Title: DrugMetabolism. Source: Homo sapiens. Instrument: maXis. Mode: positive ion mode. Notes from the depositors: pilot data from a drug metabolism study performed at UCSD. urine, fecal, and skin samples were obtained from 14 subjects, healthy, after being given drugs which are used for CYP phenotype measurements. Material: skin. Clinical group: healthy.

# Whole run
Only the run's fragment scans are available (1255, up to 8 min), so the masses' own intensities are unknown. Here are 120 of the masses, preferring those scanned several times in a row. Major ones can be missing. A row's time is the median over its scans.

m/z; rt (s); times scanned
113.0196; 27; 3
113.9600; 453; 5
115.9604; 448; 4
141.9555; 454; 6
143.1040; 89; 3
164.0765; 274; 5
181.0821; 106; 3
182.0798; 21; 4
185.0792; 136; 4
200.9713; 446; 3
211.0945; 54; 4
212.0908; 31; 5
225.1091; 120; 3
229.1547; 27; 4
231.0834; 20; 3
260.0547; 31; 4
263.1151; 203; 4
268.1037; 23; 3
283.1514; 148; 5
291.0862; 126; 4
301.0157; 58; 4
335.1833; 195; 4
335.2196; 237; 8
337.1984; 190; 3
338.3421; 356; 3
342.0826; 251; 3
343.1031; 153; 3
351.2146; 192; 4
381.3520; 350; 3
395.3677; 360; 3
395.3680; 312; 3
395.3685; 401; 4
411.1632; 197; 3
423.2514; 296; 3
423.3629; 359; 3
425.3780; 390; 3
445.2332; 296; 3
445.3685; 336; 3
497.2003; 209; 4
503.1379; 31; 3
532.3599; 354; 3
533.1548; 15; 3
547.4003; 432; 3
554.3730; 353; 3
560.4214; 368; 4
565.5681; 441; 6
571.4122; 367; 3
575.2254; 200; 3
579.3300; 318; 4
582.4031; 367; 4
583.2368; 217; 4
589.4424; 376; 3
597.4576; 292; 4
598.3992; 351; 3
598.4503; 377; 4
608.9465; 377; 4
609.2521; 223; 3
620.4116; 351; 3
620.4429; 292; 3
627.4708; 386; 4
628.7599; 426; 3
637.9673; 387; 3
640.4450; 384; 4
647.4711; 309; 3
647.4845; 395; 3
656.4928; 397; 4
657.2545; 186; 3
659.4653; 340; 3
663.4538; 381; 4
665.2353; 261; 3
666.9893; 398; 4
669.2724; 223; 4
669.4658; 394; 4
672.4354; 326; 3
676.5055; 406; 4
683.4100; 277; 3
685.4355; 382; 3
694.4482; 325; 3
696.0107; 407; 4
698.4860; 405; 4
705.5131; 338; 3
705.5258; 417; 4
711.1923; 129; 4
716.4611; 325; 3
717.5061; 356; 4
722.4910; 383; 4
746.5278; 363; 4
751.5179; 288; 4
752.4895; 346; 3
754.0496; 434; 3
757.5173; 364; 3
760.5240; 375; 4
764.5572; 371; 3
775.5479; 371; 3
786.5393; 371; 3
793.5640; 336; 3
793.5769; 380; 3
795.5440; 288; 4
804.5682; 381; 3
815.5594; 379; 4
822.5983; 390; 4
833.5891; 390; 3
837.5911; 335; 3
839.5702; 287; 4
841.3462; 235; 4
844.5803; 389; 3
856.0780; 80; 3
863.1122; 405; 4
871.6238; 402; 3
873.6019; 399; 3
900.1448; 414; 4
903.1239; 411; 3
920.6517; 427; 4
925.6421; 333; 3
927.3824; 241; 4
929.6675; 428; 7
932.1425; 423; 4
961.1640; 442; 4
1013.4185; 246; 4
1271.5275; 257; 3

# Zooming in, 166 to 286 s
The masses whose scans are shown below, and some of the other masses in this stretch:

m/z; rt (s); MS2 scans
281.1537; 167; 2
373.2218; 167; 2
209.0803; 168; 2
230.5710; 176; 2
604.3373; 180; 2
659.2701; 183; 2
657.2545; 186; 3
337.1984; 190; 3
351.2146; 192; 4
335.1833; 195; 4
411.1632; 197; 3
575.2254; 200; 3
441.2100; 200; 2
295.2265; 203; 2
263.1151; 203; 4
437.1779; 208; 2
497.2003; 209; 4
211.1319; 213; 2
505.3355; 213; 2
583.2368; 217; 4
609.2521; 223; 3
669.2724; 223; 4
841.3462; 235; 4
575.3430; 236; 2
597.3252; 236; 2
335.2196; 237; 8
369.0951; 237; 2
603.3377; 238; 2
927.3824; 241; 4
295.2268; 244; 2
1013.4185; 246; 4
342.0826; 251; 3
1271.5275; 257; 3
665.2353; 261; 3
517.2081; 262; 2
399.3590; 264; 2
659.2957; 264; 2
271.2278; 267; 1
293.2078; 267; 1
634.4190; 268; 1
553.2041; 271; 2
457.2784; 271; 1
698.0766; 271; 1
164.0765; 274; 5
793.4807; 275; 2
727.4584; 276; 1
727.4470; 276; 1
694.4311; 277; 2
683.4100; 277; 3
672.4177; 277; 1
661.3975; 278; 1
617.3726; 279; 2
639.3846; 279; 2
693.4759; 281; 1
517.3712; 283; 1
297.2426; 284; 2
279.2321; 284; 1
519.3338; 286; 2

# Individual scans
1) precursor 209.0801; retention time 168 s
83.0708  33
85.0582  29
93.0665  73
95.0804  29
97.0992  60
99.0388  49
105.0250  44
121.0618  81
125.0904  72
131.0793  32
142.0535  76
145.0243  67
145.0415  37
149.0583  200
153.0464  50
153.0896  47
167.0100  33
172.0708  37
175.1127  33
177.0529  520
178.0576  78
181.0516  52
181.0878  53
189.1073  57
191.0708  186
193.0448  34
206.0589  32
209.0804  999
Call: Composition C11H13O4+; not identified further. (p = 0.99).
Peaks:
- 209.0804 = C11H13O4+ precursor
- 191.0708 = C11H11O3+ (loss of H2O)
- 177.0529 = C10H9O3+ (loss of CH4O)
- 153.0896 = C9H13O2+ (loss of C2O2)
- 149.0583 = C9H9O2+ (loss of C2H4O2)
Possible structures for C11H12O4 [M+H]+ (probability):
- Methyl ferulate, COC(=O)C=Cc1ccc(O)c(OC)c1: 0.10
- Sinapaldehyde, COc1cc(C=CC=O)cc(OC)c1O: 0.07
- COC(=O)C1=CC2OC1(C)C1(CC1)C2=O: 0.05
- COC(=O)C1=COC2OCC3=CCC1C32: 0.04
- something else: 0.74

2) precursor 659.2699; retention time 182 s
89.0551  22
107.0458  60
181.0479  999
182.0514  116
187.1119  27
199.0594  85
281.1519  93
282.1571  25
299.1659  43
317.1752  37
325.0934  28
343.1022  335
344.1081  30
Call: Composition C34H43O13+; not identified further. (p = 0.91).
Peaks:
- 343.1022 = C15H19O9+
- 281.1519 = C19H21O2+
- 199.0594 = C9H11O5+
- 181.0479 = C9H9O4+

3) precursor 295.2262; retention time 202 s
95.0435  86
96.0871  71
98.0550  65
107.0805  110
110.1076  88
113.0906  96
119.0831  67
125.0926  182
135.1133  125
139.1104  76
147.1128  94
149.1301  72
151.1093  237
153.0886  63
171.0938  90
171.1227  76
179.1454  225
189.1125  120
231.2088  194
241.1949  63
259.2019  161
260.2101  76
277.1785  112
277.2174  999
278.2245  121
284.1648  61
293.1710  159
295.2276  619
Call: Composition C18H31O3+; not identified further. (p = 0.99).
Peaks:
- 295.2276 = C18H31O3+ precursor
- 277.2174 = C18H29O2+ (loss of H2O)
- 259.2019 = C18H27O+ (loss of 2 H2O)
- 241.1949 = C18H25+ (loss of 3 H2O)
- 231.2088 = C17H27+ (loss of CH2O2 + H2O)
- 153.0886 = C9H13O2+
- 149.1301 = C11H17+
- 139.1104 = C9H15O+

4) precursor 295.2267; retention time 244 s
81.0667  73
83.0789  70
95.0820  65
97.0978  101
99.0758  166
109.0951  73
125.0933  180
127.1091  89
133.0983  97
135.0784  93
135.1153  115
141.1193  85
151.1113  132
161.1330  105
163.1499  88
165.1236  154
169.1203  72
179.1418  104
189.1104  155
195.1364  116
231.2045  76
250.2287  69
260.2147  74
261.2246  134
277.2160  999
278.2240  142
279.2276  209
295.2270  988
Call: Composition C18H31O3+; not identified further. (p = 1.00).
Peaks:
- 295.2270 = C18H31O3+ precursor
- 277.2160 = C18H29O2+ (loss of H2O)
- 195.1364 = C12H19O2+
- 179.1418 = C12H19O+
- 169.1203 = C10H17O2+
- 161.1330 = C12H17+
- 151.1113 = C10H15O+
- 135.1153 = C10H15+
- 135.0784 = C9H11O+

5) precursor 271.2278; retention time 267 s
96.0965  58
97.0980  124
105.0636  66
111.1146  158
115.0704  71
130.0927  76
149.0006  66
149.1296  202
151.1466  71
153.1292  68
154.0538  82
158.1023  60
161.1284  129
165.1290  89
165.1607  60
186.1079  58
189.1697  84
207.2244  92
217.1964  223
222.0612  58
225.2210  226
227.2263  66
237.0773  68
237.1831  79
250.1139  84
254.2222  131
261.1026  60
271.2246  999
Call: Composition C16H31O3+; not identified further. This scan alone may not settle the call.

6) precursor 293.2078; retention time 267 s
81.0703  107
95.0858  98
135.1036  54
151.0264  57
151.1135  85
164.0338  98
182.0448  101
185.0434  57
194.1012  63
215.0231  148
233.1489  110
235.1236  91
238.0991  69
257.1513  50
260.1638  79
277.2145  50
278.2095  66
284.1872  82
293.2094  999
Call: Tentative composition C18H29O3+. This scan alone may not settle the call.

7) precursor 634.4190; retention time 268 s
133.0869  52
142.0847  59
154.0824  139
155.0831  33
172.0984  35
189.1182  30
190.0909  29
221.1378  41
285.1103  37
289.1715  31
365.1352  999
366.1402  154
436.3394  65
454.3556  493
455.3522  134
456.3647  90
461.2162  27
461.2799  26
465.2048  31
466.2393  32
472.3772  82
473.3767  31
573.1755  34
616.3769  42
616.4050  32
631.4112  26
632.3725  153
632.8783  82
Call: Candidate ion formulas, none certain: C38H56N3O5+, score 0.12. Mass differences fit C6H12O6 to 454.3556.

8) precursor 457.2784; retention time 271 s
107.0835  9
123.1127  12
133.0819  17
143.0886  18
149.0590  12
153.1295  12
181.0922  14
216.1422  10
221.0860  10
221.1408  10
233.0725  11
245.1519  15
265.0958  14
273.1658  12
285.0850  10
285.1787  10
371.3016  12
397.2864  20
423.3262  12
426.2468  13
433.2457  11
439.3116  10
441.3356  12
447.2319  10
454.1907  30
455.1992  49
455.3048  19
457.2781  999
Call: Tentative composition C22H42NaO8+. Another ion of the same compound would help confirm this.

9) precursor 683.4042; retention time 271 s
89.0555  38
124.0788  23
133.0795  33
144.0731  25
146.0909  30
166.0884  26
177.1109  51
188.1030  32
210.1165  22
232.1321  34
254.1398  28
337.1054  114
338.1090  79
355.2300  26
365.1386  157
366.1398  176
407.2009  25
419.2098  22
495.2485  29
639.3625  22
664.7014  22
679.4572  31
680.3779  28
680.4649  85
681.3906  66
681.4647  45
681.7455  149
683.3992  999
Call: Tentative composition C42H55N2O6+. Another ion of the same compound would help confirm this. (p = 0.54).
Peaks:
- 683.3992 = C42H55N2O6+ precursor
- 639.3625 = C41H51O6+ (loss of CH4N2)
- 419.2098 = C29H27N2O+
- 407.2009 = C29H27O2+
- 365.1386 = C22H21O5+
- 337.1054 = C20H17O5+
- 232.1321 = C14H18NO2+

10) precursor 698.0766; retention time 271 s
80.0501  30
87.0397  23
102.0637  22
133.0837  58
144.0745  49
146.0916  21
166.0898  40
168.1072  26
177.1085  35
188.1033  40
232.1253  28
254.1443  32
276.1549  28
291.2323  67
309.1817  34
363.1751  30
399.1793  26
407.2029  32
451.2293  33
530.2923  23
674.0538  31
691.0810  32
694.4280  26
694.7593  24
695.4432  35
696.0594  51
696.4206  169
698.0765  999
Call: Fragments with one fitting formula: 144.0745 C5H10N3O2+, 80.0501 C5H6N+.

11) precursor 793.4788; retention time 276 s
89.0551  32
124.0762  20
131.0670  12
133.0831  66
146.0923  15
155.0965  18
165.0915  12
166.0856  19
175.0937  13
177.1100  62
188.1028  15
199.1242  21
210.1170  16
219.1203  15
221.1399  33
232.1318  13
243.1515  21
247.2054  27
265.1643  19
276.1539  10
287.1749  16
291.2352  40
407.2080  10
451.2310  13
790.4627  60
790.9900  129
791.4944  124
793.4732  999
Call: Tentative composition C36H73O18+.

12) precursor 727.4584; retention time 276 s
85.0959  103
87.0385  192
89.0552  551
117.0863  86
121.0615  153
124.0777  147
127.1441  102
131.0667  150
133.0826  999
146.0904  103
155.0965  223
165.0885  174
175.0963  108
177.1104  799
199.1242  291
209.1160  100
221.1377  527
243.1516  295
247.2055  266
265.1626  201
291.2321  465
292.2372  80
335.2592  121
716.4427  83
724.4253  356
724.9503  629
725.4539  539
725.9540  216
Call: Tentative composition C37H68NaO12+. The call may need more than this one scan.

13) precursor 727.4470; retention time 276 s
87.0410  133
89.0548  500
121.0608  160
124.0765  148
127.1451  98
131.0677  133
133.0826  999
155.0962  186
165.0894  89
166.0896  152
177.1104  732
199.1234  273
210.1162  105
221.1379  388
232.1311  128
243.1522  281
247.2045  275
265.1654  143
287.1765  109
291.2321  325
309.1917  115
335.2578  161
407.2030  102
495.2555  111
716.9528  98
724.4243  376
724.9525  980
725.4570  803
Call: Fragments with one fitting formula: 124.0765 C7H10NO+.

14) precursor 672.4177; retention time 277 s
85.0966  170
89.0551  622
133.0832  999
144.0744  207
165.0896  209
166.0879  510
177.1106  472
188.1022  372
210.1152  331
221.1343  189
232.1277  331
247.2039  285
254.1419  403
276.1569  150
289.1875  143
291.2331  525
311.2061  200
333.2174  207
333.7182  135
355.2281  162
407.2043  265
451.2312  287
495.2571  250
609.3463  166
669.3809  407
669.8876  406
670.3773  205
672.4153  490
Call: Fragments with one fitting formula: 144.0744 C5H10N3O2+.

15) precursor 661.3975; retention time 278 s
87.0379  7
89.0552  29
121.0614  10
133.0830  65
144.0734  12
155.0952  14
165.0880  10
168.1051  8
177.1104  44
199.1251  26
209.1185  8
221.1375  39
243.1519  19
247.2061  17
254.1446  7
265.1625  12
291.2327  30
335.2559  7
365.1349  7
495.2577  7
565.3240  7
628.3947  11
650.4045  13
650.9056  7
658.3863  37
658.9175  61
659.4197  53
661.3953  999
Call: Tentative composition C30H61O15+.

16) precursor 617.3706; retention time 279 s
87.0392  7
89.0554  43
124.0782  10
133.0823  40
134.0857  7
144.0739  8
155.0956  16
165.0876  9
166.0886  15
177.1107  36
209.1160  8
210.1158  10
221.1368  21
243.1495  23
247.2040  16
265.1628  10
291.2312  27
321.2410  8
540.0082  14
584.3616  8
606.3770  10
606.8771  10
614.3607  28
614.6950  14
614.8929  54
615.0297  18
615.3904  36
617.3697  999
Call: Tentative composition C28H57O14+. This scan alone may not settle the call.

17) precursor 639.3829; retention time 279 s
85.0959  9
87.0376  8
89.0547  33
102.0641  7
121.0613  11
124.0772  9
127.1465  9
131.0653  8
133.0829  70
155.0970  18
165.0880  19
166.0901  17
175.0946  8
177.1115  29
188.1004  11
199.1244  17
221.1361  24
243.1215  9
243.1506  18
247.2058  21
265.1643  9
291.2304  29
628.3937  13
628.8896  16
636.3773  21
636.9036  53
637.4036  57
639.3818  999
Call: Fragments with one fitting formula: 127.1465 C9H19+, 102.0641 C3H8N3O+.

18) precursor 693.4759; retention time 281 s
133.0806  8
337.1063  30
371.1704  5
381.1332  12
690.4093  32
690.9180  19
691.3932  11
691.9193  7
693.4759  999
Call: Tentative composition C34H70NaO12+. This scan alone may not settle the call.

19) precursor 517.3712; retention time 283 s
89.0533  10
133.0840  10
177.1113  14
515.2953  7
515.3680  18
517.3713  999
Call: Tentative composition C26H54NaO8+. This scan alone may not settle the call.

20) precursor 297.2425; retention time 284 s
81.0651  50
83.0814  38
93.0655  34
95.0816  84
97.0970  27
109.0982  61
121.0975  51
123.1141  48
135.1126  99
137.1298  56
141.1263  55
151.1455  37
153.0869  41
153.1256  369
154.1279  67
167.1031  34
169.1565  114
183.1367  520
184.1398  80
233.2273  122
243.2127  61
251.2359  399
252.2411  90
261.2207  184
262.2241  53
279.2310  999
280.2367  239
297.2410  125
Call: Likely formula C18H32O3 ([M+H]+, ion C18H33O3+). (p = 0.86).
Peaks:
- 297.2410 = C18H33O3+ precursor
- 279.2310 = C18H31O2+ (loss of H2O)
- 261.2207 = C18H29O+ (loss of 2 H2O)
- 251.2359 = C17H31O+ (loss of CH2O2)
- 233.2273 = C17H29+ (loss of CH2O2 + H2O)
- 183.1367 = C11H19O2+
- 169.1565 = C11H21O+
- 153.1256 = C10H17O+
- 141.1263 = C9H17O+

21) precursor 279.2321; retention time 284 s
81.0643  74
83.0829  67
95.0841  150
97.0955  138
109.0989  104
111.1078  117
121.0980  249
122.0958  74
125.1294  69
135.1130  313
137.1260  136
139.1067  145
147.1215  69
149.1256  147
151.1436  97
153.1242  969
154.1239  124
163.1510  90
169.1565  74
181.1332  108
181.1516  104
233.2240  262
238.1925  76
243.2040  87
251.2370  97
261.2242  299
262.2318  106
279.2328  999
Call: Comes out with scan 20, and the two masses fit one molecule, C18H32O3, as [M+H]+ there and [M+H-H2O]+ here. The ion is then C18H31O2+.

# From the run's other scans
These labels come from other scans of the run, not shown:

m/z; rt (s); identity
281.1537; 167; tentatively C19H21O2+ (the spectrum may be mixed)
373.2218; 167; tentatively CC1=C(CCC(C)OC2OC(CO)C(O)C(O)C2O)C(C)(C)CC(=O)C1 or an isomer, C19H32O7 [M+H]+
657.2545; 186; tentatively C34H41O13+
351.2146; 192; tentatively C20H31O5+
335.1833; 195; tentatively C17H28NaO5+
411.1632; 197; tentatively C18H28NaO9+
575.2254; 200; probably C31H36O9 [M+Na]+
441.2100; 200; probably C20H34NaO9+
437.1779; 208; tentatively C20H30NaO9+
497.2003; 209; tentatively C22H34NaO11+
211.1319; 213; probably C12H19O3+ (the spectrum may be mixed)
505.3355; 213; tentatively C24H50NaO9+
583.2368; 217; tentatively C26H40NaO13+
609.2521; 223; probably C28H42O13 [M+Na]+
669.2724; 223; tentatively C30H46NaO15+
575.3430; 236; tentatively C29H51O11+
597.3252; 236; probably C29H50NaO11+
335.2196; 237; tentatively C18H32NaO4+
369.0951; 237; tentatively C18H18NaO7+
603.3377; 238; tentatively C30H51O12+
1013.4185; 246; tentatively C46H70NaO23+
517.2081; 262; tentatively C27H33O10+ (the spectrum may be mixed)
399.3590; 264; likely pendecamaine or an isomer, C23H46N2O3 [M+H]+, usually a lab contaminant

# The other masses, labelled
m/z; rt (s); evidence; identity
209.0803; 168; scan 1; C11H13O4+
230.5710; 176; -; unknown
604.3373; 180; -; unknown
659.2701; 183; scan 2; C34H43O13+
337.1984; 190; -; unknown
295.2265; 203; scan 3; C18H31O3+
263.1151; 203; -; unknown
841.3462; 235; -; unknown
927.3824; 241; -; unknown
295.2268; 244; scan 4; C18H31O3+
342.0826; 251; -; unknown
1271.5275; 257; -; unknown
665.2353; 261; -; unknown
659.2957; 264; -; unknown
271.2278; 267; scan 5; probably C16H31O3+
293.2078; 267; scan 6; tentatively C18H29O3+
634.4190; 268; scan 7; unknown
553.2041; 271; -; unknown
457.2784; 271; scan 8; tentatively C22H42NaO8+
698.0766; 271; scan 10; unknown
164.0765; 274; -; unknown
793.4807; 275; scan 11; tentatively C36H73O18+
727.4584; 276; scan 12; tentatively C37H68NaO12+
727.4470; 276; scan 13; unknown
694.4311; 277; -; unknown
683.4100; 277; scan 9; tentatively C42H55N2O6+
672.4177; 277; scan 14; unknown
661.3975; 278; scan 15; tentatively C30H61O15+, in a PEG-type series, so probably a contaminant
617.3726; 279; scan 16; tentatively C28H57O14+, in a PEG-type series, so probably a contaminant
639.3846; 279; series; probably a PEG-type polymer or detergent, one of a series 44.026 Da apart in neutral mass
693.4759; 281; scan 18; tentatively C34H70NaO12+
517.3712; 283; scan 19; tentatively C26H54NaO8+
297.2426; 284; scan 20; probably C18H32O3 [M+H]+
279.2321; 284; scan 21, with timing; probably [M+H-H2O]+ of the molecule that gives 297.2426 (C18H32O3)
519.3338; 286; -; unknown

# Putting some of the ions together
- At 284 s, 2 masses probably come from one molecule, C18H32O3: 297.2426 [M+H]+ and 279.2321 [M+H-H2O]+.